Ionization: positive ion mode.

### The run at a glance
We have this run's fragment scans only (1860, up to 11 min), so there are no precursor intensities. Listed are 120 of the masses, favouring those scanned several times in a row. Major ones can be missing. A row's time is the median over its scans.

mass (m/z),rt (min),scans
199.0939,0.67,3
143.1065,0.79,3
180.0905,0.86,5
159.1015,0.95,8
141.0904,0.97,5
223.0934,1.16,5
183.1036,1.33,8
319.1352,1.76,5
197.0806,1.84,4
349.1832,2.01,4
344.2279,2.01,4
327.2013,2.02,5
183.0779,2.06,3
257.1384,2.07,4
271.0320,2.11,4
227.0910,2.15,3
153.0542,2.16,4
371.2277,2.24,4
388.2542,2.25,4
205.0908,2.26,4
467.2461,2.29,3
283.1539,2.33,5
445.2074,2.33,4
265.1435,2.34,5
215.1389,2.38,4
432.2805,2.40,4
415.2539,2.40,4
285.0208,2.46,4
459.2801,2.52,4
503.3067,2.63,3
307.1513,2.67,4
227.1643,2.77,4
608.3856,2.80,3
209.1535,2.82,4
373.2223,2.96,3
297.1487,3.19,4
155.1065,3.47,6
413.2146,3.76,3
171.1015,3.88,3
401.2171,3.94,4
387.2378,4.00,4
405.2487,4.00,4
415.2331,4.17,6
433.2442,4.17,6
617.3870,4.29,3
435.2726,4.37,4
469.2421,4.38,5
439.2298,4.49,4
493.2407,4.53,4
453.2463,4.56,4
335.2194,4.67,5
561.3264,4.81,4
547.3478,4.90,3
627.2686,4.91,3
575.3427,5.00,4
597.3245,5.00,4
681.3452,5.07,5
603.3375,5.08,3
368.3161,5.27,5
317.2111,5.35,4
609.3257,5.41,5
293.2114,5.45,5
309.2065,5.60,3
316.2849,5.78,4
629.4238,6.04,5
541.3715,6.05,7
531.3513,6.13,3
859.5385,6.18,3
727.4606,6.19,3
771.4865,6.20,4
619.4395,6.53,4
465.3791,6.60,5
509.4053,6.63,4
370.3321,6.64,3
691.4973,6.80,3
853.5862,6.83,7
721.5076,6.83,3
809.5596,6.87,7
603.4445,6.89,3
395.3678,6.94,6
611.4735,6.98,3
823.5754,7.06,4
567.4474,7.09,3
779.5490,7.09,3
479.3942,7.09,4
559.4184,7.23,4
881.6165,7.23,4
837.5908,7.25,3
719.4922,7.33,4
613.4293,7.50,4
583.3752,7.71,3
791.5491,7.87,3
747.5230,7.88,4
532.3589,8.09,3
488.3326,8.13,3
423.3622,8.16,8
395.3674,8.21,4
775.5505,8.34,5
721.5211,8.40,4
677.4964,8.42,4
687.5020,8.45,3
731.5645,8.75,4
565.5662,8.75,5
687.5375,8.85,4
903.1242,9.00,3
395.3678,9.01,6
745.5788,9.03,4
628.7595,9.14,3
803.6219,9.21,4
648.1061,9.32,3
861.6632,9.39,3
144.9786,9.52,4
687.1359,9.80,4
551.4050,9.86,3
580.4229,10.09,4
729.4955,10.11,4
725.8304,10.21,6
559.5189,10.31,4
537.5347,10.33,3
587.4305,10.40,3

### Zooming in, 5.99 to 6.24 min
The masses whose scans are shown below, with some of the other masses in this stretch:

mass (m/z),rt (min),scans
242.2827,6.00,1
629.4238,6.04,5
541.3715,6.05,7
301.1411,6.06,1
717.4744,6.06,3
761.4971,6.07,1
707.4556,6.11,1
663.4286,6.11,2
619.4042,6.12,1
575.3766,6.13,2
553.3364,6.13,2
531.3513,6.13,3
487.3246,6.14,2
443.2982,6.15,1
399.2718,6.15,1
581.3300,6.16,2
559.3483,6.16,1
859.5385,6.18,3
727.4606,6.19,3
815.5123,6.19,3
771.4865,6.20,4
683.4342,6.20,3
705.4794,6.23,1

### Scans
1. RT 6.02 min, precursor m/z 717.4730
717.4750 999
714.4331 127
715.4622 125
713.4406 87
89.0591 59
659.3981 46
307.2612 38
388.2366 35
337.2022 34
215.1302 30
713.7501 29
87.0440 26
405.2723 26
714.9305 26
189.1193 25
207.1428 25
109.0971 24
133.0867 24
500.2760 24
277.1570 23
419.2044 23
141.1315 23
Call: By mass alone: 89.0591 C4H9O2+, 87.0440 C4H7O2+. Commonly read as 89.0591 (polyethylene glycol unit), though other structures fit.

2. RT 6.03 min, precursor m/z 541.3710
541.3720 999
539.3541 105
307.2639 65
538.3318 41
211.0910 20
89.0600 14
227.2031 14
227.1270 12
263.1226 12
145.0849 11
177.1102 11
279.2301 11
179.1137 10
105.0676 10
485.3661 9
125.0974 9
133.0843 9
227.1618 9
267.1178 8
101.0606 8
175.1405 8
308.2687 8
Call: By mass alone: 89.0600 C4H9O2+.

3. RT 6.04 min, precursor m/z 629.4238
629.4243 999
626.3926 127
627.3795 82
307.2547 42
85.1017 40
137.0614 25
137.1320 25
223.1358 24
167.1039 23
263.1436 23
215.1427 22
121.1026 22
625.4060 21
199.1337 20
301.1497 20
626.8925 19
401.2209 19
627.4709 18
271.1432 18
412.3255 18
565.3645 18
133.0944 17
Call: By mass alone: 137.1320 C10H17+, 85.1017 C6H13+.

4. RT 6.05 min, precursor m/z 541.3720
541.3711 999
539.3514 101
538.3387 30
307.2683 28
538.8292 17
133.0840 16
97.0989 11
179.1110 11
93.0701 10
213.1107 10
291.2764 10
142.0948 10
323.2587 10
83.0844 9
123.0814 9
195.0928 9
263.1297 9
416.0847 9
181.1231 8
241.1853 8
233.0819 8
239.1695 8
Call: By mass alone: 93.0701 C7H9+.

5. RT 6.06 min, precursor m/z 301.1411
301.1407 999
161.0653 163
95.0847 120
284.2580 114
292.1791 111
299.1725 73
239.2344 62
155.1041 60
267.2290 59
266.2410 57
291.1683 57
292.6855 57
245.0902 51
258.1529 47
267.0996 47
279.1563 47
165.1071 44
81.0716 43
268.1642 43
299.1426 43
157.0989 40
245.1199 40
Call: Best ion formula, uncertain: C16H22NaO4+. A better scan would help confirm this.

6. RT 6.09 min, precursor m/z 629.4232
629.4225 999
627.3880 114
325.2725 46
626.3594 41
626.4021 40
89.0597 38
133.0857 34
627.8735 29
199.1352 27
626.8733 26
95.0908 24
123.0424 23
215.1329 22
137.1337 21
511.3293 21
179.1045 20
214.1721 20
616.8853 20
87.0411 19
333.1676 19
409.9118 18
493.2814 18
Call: Best ion formula, uncertain: C32H62NaO10+. This spectrum alone may not be enough to confirm it.

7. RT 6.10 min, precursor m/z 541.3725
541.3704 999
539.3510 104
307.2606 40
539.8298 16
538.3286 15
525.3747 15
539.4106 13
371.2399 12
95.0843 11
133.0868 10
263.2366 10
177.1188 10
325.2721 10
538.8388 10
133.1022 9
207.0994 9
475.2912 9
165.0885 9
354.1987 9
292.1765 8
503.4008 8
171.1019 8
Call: By mass alone: 171.1019 C9H15O3+.

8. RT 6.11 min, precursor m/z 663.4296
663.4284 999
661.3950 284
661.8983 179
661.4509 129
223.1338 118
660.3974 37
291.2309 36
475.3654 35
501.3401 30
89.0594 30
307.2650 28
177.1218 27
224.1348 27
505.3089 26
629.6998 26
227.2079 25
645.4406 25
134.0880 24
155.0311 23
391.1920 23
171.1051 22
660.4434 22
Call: Best ion formula, uncertain: C32H64NaO12+. Another ion of the same compound would help confirm this.

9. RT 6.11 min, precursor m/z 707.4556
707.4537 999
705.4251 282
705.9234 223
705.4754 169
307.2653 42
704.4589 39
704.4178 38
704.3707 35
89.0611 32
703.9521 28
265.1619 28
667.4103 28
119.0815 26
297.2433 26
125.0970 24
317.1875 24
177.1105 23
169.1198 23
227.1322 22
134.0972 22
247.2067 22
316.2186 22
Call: Best ion formula, uncertain: C34H68NaO13+. A better scan would help confirm this.

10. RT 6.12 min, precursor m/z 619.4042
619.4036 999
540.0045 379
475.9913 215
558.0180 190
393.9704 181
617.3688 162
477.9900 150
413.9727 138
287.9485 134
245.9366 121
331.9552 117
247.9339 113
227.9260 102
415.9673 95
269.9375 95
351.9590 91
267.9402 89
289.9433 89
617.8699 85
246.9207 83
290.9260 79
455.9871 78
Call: Best ion formula, uncertain: C30H60NaO11+. A better scan would help confirm this. Some main peaks are unassigned, so the spectrum may be mixed.

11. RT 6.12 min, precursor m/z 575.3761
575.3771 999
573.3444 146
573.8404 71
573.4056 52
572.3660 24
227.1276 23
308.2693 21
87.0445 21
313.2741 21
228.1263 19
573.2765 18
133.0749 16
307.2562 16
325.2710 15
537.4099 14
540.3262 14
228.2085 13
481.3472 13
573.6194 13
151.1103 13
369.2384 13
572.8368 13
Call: Best ion formula, uncertain: C28H56NaO10+. A better scan would help confirm this.

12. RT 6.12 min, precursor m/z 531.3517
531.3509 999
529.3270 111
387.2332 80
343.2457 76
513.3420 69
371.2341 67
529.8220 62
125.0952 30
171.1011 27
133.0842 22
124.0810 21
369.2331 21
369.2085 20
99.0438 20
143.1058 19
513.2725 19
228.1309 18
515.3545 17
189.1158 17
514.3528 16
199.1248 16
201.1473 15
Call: Mass differences fit H2O to 513.3420. By mass alone: 99.0438 C5H7O2+.

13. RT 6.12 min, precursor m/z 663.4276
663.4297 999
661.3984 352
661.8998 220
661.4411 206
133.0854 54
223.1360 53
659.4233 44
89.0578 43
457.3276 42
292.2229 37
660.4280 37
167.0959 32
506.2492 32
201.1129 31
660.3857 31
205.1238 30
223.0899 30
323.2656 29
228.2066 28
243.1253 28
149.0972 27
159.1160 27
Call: Best ion formula, uncertain: C32H64NaO12+. Another ion of the same compound would help confirm this.

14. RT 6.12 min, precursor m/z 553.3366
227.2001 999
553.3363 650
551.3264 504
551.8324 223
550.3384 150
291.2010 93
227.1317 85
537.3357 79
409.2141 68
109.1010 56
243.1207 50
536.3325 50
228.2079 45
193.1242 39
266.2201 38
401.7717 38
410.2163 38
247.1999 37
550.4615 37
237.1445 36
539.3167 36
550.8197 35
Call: Best ion formula, uncertain: C30H49O9+. Confidence 0.61.
Possible structures for C30H48O9 [M+H]+ (probability): CCCCCCCCCCCC(=O)OCCOCCOCCOCCOCCOC(=O)C(=O)c1ccccc1 (0.14) | other (0.86)
Peak formulas, by exact mass: 553.3363 precursor | 227.2001 C14H27O2+ | 109.1010 C8H13+

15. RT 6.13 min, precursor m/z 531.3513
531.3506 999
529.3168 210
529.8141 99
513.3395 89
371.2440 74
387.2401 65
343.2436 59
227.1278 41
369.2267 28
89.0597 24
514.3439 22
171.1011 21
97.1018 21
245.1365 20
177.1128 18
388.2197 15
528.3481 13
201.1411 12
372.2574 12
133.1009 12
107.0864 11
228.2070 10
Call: Best ion formula, uncertain: C26H52NaO9+. Another ion of the same compound would help confirm this.

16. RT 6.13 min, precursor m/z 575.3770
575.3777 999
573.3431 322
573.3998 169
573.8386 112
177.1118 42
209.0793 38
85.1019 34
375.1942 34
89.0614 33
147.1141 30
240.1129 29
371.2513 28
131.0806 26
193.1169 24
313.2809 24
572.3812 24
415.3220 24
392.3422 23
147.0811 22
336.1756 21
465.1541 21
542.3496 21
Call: Best ion formula, uncertain: C28H56NaO10+. A better scan would help confirm this.

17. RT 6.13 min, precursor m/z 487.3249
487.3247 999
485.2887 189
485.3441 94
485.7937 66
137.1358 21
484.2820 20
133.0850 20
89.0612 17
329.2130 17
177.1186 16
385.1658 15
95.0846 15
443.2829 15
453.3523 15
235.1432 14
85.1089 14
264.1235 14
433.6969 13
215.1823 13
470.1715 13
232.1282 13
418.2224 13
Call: Best ion formula, uncertain: C24H48NaO8+. Another ion of the same compound would help confirm this.

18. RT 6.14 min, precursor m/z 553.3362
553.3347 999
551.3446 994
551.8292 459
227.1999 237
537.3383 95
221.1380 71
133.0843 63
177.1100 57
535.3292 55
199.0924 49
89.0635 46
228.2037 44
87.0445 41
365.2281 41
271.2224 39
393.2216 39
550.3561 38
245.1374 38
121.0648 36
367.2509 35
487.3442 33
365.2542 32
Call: Best ion formula, uncertain: C30H49O9+. A better scan would help confirm this.

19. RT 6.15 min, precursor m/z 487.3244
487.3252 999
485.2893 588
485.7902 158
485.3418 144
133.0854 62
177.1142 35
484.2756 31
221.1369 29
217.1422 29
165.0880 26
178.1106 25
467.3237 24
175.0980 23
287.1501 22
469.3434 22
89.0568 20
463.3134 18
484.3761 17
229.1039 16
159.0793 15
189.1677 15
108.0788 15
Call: Best ion formula, uncertain: C24H48NaO8+. Another ion of the same compound would help confirm this.

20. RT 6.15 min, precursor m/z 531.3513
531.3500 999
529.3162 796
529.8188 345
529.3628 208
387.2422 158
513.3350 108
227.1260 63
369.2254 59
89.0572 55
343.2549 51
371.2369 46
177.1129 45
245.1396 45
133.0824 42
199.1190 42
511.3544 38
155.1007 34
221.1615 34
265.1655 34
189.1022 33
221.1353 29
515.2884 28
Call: Best ion formula, uncertain: C26H52NaO9+. Another ion of the same compound would help confirm this. Some main peaks are unassigned, so the spectrum may be mixed.

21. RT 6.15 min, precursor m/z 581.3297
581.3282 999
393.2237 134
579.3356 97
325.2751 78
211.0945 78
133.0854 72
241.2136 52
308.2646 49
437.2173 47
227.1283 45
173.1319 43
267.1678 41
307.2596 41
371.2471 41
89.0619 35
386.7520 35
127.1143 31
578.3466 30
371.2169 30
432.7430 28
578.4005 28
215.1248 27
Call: Ion formula C29H50NaO10+; adduct and structure open. A better scan would help confirm this.

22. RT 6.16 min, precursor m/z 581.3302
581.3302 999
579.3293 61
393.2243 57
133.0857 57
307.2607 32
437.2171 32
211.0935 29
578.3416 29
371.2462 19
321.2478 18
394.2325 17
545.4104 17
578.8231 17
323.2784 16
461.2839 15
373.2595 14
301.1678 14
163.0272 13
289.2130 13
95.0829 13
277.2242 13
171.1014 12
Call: Ion formula C29H50NaO10+; adduct and structure open. A better scan would help confirm this.

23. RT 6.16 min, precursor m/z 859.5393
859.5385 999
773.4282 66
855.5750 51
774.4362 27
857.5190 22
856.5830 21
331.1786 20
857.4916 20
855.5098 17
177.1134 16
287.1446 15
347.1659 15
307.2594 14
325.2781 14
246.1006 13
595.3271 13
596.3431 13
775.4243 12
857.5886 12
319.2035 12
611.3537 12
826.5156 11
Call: Best ion formula, uncertain: C43H80NaO15+. A better scan would help confirm this.

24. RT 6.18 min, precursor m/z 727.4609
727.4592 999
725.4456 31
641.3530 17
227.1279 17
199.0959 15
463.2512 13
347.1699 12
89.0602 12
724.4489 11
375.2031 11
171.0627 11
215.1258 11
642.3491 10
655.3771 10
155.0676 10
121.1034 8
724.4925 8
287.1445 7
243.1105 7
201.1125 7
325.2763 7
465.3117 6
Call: Best ion formula, uncertain: C39H67O12+. A better scan would help confirm this.

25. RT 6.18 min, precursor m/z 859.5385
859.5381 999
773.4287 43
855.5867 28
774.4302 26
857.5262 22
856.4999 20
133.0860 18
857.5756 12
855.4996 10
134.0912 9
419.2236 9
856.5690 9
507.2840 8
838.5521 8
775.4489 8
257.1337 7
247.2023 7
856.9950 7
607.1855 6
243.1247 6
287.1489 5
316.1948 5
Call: Best ion formula, uncertain: C43H80NaO15+. A better scan would help confirm this.

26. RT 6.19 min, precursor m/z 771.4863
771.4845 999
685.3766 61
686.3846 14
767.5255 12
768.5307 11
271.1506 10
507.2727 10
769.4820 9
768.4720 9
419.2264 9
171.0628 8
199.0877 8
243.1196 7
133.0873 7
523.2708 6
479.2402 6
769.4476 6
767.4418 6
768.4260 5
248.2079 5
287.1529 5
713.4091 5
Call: Best ion formula, uncertain: C41H71O13+. A better scan would help confirm this.

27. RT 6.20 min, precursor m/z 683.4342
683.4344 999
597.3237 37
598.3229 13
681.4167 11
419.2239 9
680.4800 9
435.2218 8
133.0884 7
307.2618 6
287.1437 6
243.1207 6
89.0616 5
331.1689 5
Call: Tentatively Dereplicator Identification - 26-deoxylaidlomycin, CCC(=O)OC(C(C)C(=O)O)C(C)C1OC2(CCC(C)(C3CCC(C)(C4OC(C5OC(C)(O)C(C)CC5C)CC4C)O3)O2)CC(O)C1C (C37H62O11, [M+H]+). A better scan would help confirm this. Confidence 0.63.
Possible structures for C37H62O11 [M+H]+ (probability): Dereplicator Identification - 26-deoxylaidlomycin, CCC(=O)OC(C(C)C(=O)O)C(C)C1OC2(CCC(C)(C3CCC(C)(C4OC(C5OC(C)(O)C(C)CC5C)CC4C)O3)O2)CC(O)C1C (0.63) | other (0.37)
Peak formulas, by exact mass: 683.4344 precursor | 597.3237 C31H49O11+ (C6H14 lost) | 435.2218 C20H35O10+ | 331.1689 C23H23O2+ | 307.2618 C20H35O2+ | 287.1437 C21H19O+

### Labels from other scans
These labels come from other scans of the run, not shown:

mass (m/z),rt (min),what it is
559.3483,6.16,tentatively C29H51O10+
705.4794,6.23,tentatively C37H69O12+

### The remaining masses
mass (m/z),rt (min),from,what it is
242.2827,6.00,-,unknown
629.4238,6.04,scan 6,"tentatively C32H62NaO10+, in a PEG-type series, so probably a contaminant"
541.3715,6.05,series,"likely an ethoxylated polymer, one of a series 44.026 Da apart in neutral mass"
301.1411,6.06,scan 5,tentatively C16H22NaO4+
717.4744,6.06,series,"likely an ethoxylated polymer, one of a series 44.026 Da apart in neutral mass"
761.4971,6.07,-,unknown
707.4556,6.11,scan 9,"tentatively C34H68NaO13+, in a PEG-type series, so probably a contaminant"
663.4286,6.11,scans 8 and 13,"tentatively C32H64NaO12+, in a PEG-type series, so probably a contaminant"
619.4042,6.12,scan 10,"tentatively C30H60NaO11+ (the spectrum may be mixed), in a PEG-type series, so probably a contaminant"
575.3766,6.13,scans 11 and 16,"tentatively C28H56NaO10+, in a PEG-type series, so probably a contaminant"
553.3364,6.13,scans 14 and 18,tentatively C30H49O9+
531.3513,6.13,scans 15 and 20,"tentatively C26H52NaO9+, in a PEG-type series, so probably a contaminant"
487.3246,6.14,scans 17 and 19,"tentatively C24H48NaO8+, in a PEG-type series, so probably a contaminant"
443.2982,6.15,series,"likely an ethoxylated polymer, one of a series 44.026 Da apart in neutral mass"
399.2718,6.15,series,"likely an ethoxylated polymer, one of a series 44.026 Da apart in neutral mass"
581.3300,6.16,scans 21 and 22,probably C29H50NaO10+
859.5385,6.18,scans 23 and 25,"tentatively C43H80NaO15+, in a PEG-type series, so probably a contaminant"
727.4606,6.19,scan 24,"tentatively C39H67O12+, in a PEG-type series, so probably a contaminant"
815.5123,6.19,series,"likely an ethoxylated polymer, one of a series 44.026 Da apart in neutral mass"
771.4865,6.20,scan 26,"tentatively C41H71O13+, in a PEG-type series, so probably a contaminant"
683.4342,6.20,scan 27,"tentatively Dereplicator Identification - 26-deoxylaidlomycin, C37H62O11 [M+H]+, though it lies in a PEG-type series"